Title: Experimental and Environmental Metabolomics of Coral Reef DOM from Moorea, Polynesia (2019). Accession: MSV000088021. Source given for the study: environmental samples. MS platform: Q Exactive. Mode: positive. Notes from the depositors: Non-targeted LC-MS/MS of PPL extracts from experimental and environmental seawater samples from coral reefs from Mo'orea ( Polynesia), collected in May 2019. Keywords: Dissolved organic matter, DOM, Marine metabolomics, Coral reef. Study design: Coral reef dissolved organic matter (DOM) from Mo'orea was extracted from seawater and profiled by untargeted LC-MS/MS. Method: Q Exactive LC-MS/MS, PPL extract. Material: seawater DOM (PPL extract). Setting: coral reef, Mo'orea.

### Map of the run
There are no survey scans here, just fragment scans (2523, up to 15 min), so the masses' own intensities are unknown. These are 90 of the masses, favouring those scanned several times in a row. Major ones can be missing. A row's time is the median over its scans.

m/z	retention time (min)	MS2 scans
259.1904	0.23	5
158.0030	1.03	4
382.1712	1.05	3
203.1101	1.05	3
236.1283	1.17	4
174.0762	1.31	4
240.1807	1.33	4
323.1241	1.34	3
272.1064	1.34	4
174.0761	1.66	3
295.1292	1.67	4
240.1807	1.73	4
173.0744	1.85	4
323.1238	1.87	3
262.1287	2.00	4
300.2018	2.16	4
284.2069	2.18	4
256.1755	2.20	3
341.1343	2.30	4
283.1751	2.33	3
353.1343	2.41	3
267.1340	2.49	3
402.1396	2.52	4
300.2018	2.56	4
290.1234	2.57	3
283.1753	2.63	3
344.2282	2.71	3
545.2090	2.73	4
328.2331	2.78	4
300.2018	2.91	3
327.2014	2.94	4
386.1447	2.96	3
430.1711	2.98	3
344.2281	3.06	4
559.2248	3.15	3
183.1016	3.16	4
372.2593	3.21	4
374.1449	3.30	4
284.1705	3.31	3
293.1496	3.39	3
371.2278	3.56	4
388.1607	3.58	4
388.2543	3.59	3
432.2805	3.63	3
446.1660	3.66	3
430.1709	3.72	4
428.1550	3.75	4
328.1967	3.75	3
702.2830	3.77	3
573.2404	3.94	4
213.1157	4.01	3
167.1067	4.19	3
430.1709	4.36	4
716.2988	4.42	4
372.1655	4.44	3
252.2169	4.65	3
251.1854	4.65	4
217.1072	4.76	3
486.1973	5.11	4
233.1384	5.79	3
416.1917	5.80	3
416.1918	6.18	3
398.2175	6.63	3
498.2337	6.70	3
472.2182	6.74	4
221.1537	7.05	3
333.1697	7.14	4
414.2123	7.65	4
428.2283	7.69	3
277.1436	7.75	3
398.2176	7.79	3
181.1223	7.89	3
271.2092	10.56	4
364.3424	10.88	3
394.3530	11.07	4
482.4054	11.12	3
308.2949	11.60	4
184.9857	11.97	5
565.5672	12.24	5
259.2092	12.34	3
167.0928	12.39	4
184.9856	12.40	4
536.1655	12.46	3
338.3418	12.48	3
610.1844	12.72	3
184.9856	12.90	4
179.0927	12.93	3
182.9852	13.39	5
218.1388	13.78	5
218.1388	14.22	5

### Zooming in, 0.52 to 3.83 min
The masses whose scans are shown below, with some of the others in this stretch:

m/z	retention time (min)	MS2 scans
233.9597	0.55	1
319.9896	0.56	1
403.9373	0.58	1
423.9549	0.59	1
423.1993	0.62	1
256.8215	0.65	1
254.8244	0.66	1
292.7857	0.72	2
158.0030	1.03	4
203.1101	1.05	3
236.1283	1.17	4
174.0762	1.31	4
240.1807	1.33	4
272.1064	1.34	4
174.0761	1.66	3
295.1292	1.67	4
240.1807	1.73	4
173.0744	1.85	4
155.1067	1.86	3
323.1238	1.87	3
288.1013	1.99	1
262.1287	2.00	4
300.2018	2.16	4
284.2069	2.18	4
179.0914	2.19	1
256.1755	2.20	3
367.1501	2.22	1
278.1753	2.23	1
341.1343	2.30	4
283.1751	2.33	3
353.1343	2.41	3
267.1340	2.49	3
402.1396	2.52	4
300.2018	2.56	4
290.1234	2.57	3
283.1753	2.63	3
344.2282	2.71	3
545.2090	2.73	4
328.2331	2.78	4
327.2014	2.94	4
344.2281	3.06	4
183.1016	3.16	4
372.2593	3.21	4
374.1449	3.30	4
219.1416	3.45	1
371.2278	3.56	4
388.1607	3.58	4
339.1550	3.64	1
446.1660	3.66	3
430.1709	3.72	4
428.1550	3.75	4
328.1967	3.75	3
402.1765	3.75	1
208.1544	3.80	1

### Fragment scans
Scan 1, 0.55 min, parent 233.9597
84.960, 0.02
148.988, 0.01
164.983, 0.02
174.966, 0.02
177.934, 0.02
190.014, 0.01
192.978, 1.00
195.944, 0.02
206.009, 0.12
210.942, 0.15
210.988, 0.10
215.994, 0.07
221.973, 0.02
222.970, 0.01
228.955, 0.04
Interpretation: Reads as inorganic or metal-containing ion. Estimated probability 0.80.

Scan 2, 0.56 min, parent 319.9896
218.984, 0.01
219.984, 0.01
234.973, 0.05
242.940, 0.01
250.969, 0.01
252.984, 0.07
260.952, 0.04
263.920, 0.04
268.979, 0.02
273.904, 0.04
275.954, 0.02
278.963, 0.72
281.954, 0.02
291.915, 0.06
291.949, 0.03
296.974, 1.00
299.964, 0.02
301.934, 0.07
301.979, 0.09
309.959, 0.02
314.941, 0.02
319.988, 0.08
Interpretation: Reads as inorganic or metal-containing ion. Estimated probability 0.80.

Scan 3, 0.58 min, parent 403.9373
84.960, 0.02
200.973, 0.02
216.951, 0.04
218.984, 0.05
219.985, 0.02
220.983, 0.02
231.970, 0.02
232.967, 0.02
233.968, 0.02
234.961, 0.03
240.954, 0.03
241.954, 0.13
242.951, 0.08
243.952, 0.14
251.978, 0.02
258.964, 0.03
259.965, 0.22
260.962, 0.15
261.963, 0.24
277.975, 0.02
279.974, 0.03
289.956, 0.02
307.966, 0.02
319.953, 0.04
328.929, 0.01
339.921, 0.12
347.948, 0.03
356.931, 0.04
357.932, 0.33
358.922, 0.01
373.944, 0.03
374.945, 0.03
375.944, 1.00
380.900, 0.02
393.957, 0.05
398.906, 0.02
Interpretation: Reads as inorganic or metal-containing ion. Estimated probability 0.80.

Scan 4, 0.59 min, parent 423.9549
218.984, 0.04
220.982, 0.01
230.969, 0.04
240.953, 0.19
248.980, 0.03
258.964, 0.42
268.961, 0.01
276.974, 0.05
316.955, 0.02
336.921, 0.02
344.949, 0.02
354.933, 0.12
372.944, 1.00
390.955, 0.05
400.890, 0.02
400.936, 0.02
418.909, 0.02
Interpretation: Reads as inorganic or metal-containing ion. Estimated probability 0.80.

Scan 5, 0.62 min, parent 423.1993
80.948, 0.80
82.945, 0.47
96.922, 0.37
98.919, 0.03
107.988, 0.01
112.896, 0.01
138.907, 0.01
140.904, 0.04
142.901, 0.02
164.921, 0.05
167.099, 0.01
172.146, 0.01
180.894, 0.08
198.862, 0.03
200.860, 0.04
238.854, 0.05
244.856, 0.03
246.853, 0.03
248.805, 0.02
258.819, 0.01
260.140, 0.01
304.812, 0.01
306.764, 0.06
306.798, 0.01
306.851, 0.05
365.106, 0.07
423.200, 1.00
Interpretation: Best ion formula, uncertain: C20H32NaO8+. Much of the strong signal is not assigned to this ion.

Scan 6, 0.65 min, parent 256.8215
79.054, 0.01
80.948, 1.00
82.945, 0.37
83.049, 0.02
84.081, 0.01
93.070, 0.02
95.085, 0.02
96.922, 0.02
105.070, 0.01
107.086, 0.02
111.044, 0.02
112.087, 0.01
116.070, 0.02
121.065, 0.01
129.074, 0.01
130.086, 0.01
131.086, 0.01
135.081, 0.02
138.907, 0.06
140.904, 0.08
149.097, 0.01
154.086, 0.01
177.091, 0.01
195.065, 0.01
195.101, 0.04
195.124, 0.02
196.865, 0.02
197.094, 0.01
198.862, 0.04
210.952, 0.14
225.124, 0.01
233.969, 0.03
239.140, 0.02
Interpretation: Reads as inorganic or metal-containing ion. Estimated probability 0.80.

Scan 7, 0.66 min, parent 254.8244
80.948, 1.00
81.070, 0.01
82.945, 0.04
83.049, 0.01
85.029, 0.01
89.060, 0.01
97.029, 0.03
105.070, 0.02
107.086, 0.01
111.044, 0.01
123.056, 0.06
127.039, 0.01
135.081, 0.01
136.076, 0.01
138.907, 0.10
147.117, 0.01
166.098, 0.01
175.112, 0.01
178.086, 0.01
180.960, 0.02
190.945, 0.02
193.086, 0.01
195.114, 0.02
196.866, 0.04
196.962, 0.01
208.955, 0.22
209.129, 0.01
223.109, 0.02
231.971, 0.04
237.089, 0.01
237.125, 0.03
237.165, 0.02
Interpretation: Reads as inorganic or metal-containing ion. Estimated probability 0.80.

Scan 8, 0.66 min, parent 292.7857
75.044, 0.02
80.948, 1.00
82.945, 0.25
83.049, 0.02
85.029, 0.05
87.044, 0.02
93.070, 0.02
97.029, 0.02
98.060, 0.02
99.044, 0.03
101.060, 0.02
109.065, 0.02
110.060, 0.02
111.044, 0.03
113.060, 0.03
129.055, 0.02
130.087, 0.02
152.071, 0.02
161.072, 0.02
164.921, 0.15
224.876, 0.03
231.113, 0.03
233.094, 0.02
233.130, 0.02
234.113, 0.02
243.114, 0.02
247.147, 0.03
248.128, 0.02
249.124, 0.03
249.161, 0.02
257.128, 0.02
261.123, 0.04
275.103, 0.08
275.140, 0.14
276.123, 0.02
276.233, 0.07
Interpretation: Reads as inorganic or metal-containing ion. This scan alone may not settle the call. Estimated probability 0.77.

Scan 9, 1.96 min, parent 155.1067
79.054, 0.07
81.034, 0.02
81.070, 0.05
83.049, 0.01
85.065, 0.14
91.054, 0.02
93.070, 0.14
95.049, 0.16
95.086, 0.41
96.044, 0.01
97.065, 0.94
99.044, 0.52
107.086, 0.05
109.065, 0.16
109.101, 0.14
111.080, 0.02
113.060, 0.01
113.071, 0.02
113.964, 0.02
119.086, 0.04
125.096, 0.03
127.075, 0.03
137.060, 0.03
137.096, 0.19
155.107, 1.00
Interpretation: Ion formula C9H15O2+; adduct and structure open. Estimated probability 1.00.
Peaks:
79.054 C6H7+ loss of C3H8O2
81.070 C6H9+ loss of C3H6O2
85.065 C5H9O+ loss of C4H6O
93.070 C7H9+ loss of C2H6O2
95.049 C6H7O+ loss of C3H8O
95.086 C7H11+ loss of C2H4O2
97.065 C6H9O+ loss of C3H6O
99.044 C5H7O2+ loss of C4H8
107.086 C8H11+ loss of CH4O2
109.065 C7H9O+ loss of C2H6O
109.101 C8H13+ loss of CH2O2
119.086 C9H11+ loss of 2 H2O
137.096 C9H13O+ loss of H2O
155.107 C9H15O2+ precursor

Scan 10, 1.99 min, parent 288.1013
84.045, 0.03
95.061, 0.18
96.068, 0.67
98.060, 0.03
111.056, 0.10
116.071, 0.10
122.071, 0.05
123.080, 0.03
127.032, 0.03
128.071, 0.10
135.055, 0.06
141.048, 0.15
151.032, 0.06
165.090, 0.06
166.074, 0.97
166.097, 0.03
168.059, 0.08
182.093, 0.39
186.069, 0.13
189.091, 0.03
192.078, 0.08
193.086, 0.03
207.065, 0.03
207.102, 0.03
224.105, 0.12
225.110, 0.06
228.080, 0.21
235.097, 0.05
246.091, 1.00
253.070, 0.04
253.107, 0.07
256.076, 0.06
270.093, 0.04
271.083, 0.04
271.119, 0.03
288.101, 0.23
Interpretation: Ion C11H18N3O4S+, likely [M+H]+ of C11H17N3O4S; structure open. Estimated probability 0.87. Likely class: Carboxylic acids and derivatives.
Peaks:
95.061 C5H7N2+
111.056 C5H7N2O+
116.071 C5H10NO2+
122.071 C6H8N3+
128.071 C6H10NO2+
135.055 C7H7N2O+
141.048 C6H9N2S+
151.032 C7H7N2S+
165.090 C10H13O2+
166.074 C8H10N2O2+•
168.059 C7H10N3S+
182.093 C8H12N3O2+
186.069 C7H12N3OS+
192.078 C9H10N3O2+
228.080 C9H14N3O2S+ loss of C2H4O2
246.091 C9H16N3O3S+ loss of C2H2O
256.076 C10H14N3O3S+ loss of CH4O
288.101 C11H18N3O4S+ precursor

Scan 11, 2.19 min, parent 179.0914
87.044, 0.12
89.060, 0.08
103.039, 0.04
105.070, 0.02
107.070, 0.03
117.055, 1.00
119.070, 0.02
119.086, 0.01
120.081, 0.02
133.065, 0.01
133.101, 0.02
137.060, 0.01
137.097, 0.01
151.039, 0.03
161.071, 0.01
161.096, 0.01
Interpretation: Ion C7H15O5+, likely [M+H]+ of C7H14O5; structure open. Estimated probability 1.00.
Structure candidates for C7H14O5 [M+H]+, most likely first:
2-(2-hydroxyethoxy)ethyl 2-methoxyacetate, COCC(=O)OCCOCCO, p=0.17
none of these, p=0.83
Peaks:
87.044 C4H7O2+ loss of C3H8O3
89.060 C4H9O2+ loss of C3H6O3
117.055 C5H9O3+ loss of C2H6O2

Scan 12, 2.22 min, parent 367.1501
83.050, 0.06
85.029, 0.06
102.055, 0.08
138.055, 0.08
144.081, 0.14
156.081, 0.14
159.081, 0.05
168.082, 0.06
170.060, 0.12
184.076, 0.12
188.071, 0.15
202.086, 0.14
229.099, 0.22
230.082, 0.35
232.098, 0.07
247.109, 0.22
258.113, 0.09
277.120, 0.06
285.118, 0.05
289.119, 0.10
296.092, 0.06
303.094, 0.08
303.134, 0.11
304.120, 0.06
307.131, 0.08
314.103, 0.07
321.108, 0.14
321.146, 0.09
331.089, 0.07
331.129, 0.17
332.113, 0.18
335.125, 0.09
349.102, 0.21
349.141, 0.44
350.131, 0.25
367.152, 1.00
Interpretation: Ion C17H23N2O7+, likely [M+H]+ of C17H22N2O7; structure open. Estimated probability 0.95.
Peaks:
83.050 C5H7O+
85.029 C4H5O2+
102.055 C4H8NO2+
138.055 C7H8NO2+
144.081 C10H10N+
156.081 C11H10N+
159.081 C11H11O+
168.082 C12H10N+
170.060 C11H8NO+
184.076 C12H10NO+
188.071 C11H10NO2+
202.086 C12H12NO2+
230.082 C13H12NO3+
247.109 C13H15N2O3+
258.113 C15H16NO3+
289.119 C15H17N2O4+ loss of C2H6O3
296.092 C17H14NO4+
303.134 C16H19N2O4+ loss of CH2O2 + H2O
314.103 C17H16NO5+ loss of 2 H2O + NH3
321.108 C15H17N2O6+ loss of C2H6O
321.146 C16H21N2O5+ loss of CH2O2
331.129 C17H19N2O5+ loss of 2 H2O
332.113 C17H18NO6+ loss of H2O + NH3
335.125 C16H19N2O6+ loss of CH4O
349.141 C17H21N2O6+ loss of H2O
367.152 C17H23N2O7+ precursor

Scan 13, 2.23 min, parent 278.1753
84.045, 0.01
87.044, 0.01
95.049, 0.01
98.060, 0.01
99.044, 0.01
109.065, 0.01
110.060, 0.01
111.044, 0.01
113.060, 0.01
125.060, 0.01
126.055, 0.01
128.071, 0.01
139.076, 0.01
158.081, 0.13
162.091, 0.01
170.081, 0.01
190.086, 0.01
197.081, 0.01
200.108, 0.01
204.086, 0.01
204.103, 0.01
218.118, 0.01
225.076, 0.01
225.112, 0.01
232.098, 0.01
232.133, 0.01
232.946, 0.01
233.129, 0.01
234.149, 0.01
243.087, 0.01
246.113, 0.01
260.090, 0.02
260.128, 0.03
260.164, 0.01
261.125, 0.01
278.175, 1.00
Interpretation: Best ion formula, uncertain: C16H24NO3+. Estimated probability 0.72.
Peaks:
84.045 C4H6NO+
87.044 C4H7O2+
95.049 C6H7O+
98.060 C5H8NO+
99.044 C5H7O2+
109.065 C7H9O+
110.060 C6H8NO+
111.044 C6H7O2+
113.060 C6H9O2+
125.060 C7H9O2+
126.055 C6H8NO2+
128.071 C6H10NO2+
139.076 C8H11O2+
158.081 C7H12NO3+
162.091 C10H12NO+
170.081 C8H12NO3+
190.086 C11H12NO2+ loss of C5H12O
200.108 C13H14NO+
204.103 C12H14NO2+ loss of C4H10O
218.118 C13H16NO2+ loss of C3H8O
232.133 C14H18NO2+ loss of C2H6O
234.149 C14H20NO2+ loss of C2H4O
260.164 C16H22NO2+ loss of H2O
278.175 C16H24NO3+ precursor

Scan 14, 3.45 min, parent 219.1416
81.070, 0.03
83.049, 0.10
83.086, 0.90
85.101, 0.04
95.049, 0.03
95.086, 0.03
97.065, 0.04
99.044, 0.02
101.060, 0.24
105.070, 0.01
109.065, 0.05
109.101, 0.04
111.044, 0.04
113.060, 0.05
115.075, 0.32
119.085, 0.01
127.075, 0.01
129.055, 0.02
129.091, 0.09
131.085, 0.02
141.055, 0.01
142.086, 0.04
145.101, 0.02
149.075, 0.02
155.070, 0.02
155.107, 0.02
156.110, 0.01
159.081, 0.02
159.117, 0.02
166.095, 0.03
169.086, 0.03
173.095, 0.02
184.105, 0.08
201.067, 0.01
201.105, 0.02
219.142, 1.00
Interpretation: Best ion formula, uncertain: C11H23O2S+. Estimated probability 0.55.
Peaks:
83.049 C5H7O+
83.086 C6H11+
85.101 C6H13+
97.065 C6H9O+
101.060 C5H9O2+
109.065 C7H9O+
113.060 C6H9O2+
115.075 C6H11O2+
129.091 C7H13O2+ loss of C4H10S
219.142 C11H23O2S+ precursor

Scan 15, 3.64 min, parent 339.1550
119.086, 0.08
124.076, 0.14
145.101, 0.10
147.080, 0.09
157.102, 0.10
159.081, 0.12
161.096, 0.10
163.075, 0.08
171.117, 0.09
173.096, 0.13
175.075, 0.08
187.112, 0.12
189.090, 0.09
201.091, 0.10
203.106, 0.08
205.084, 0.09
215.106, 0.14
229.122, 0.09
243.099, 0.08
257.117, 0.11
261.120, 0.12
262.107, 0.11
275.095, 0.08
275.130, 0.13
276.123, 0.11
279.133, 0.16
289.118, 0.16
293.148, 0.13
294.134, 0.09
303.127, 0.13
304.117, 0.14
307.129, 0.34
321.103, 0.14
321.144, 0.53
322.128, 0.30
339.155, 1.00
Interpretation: Ion formula C16H23N2O6+; adduct and structure open. Estimated probability 0.94.
Structure candidates for C16H22N2O6 [M+H]+, most likely first:
Pyriferine b, C=C1CCC(OC)C(=O)C1=C(O)C1(C)NC(=O)CCC(N)C(=O)O1, p=0.13
none of these, p=0.87
Peaks:
119.086 C9H11+
124.076 C7H10NO+
145.101 C11H13+
147.080 C10H11O+
157.102 C12H13+
159.081 C11H11O+
161.096 C11H13O+
163.075 C10H11O2+
171.117 C13H15+
173.096 C12H13O+
175.075 C11H11O2+
187.112 C13H15O+
189.090 C12H13O2+
201.091 C13H13O2+
229.122 C15H17O2+
262.107 C14H16NO4+ loss of C2H7NO2
276.123 C15H18NO4+ loss of CH5NO2
279.133 C14H19N2O4+ loss of C2H4O2
289.118 C15H17N2O4+
294.134 C15H20NO5+ loss of CH3NO
307.129 C15H19N2O5+ loss of CH4O
339.155 C16H23N2O6+ precursor

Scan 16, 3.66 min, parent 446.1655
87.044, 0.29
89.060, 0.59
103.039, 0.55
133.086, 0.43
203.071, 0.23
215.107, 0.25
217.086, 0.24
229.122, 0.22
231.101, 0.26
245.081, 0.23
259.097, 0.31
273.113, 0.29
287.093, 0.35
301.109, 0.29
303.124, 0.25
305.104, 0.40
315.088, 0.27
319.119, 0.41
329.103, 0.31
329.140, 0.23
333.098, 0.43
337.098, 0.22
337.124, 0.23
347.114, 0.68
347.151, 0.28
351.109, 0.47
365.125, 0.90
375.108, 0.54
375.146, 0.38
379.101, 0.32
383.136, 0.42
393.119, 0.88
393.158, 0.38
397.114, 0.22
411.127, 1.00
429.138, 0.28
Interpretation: Ion C19H28NO11+, likely [M+NH4]+ of C19H24O11; structure open. Estimated probability 0.87.
Peaks:
87.044 C4H7O2+
89.060 C4H9O2+
103.039 C4H7O3+
133.086 C6H13O3+
203.071 C12H11O3+
215.107 C14H15O2+
217.086 C13H13O3+
229.122 C15H17O2+
231.101 C14H15O3+
245.081 C14H13O4+
273.113 C16H17O4+
315.088 C17H15O6+
319.119 C17H19O6+
329.103 C18H17O6+
347.114 C18H19O7+
375.108 C19H19O8+
393.119 C19H21O9+ loss of 2 H2O + NH3
397.114 C18H21O10+
429.138 C19H25O11+ loss of NH3

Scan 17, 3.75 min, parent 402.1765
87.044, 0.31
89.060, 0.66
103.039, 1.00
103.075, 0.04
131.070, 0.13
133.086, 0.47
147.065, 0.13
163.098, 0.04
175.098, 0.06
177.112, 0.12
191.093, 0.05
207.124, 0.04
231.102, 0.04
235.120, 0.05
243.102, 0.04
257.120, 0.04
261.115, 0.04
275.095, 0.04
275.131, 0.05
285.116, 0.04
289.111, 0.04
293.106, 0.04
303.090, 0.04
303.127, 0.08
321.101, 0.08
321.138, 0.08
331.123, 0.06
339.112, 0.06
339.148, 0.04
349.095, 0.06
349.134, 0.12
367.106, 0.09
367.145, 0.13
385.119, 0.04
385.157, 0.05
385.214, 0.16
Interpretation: Best ion formula, uncertain: C18H28NO9+. Estimated probability 0.60.
Peaks:
87.044 C4H7O2+
89.060 C4H9O2+
103.039 C4H7O3+
103.075 C5H11O2+
131.070 C6H11O3+
133.086 C6H13O3+
147.065 C6H11O4+
175.098 C8H15O4+
177.112 C8H17O4+

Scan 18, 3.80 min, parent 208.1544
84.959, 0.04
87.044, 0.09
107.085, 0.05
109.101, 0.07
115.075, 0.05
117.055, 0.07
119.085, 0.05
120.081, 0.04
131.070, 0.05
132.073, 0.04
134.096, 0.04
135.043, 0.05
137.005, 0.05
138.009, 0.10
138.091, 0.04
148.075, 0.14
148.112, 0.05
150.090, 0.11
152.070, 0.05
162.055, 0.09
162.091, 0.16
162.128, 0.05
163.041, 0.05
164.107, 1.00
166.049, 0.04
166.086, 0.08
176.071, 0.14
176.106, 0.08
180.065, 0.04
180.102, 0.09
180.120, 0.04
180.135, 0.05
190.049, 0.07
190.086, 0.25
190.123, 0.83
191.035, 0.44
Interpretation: Best ion formula, uncertain: C9H22NO4+. The call may need more than this one scan. Much of the strong signal is not assigned to this ion.

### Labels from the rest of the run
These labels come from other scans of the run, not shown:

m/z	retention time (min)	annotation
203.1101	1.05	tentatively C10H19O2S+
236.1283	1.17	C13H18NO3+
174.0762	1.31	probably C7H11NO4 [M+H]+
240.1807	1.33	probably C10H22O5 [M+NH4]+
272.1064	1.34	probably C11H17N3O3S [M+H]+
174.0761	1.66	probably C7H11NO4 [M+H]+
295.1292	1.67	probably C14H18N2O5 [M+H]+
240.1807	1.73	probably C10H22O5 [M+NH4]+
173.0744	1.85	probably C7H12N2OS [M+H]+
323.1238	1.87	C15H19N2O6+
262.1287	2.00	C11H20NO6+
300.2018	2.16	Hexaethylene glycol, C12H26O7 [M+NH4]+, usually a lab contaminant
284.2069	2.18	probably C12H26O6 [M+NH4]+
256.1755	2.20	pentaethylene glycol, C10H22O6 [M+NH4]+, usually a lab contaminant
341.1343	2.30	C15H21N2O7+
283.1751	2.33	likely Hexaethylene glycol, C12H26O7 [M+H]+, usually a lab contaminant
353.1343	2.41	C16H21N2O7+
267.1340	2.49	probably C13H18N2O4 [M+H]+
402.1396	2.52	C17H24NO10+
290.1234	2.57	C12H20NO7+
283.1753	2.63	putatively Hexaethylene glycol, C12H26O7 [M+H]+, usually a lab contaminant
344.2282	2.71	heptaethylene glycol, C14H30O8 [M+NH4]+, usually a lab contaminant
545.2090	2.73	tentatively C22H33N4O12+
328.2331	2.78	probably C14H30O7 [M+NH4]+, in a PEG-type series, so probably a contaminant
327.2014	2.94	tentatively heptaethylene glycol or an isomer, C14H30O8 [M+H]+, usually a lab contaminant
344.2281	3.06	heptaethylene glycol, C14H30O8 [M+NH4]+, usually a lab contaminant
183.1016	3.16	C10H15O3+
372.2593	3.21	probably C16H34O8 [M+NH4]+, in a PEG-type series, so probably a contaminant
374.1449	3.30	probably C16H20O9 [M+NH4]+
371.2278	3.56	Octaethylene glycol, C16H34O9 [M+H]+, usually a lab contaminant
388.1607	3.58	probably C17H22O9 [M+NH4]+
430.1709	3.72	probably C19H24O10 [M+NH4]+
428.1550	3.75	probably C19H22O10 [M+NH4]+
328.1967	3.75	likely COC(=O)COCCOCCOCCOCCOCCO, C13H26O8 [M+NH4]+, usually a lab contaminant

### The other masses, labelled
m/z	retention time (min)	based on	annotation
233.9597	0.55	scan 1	probably an inorganic or metal-containing ion
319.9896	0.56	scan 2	probably an inorganic or metal-containing ion
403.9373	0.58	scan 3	probably an inorganic or metal-containing ion
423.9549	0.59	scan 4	probably an inorganic or metal-containing ion
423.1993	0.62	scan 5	tentatively C20H32NaO8+ (the spectrum may be mixed)
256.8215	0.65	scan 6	probably an inorganic or metal-containing ion
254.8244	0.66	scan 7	probably an inorganic or metal-containing ion
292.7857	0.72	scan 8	probably an inorganic or metal-containing ion
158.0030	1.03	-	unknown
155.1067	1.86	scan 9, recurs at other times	C9H15O2+ (perhaps background, or a peak's tail)
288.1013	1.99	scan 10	probably C11H17N3O4S [M+H]+
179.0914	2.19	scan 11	probably C7H14O5 [M+H]+
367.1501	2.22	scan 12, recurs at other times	probably C17H22N2O7 [M+H]+ (perhaps background, or a peak's tail)
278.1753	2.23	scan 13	tentatively C16H24NO3+
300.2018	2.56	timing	probably [M+NH4]+ of the molecule that gives 283.1753 (putatively Hexaethylene glycol), usually a lab contaminant
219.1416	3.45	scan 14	tentatively C11H23O2S+
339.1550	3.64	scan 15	C16H23N2O6+
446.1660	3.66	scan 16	probably C19H24O11 [M+NH4]+
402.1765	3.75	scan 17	tentatively C18H28NO9+
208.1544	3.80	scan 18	tentatively C9H22NO4+ (the spectrum may be mixed)

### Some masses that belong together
- At 2.63 min, 2 masses probably come from one molecule, putatively Hexaethylene glycol (C12H26O7), usually a lab contaminant: 283.1753 [M+H]+ and 300.2018 [M+NH4]+.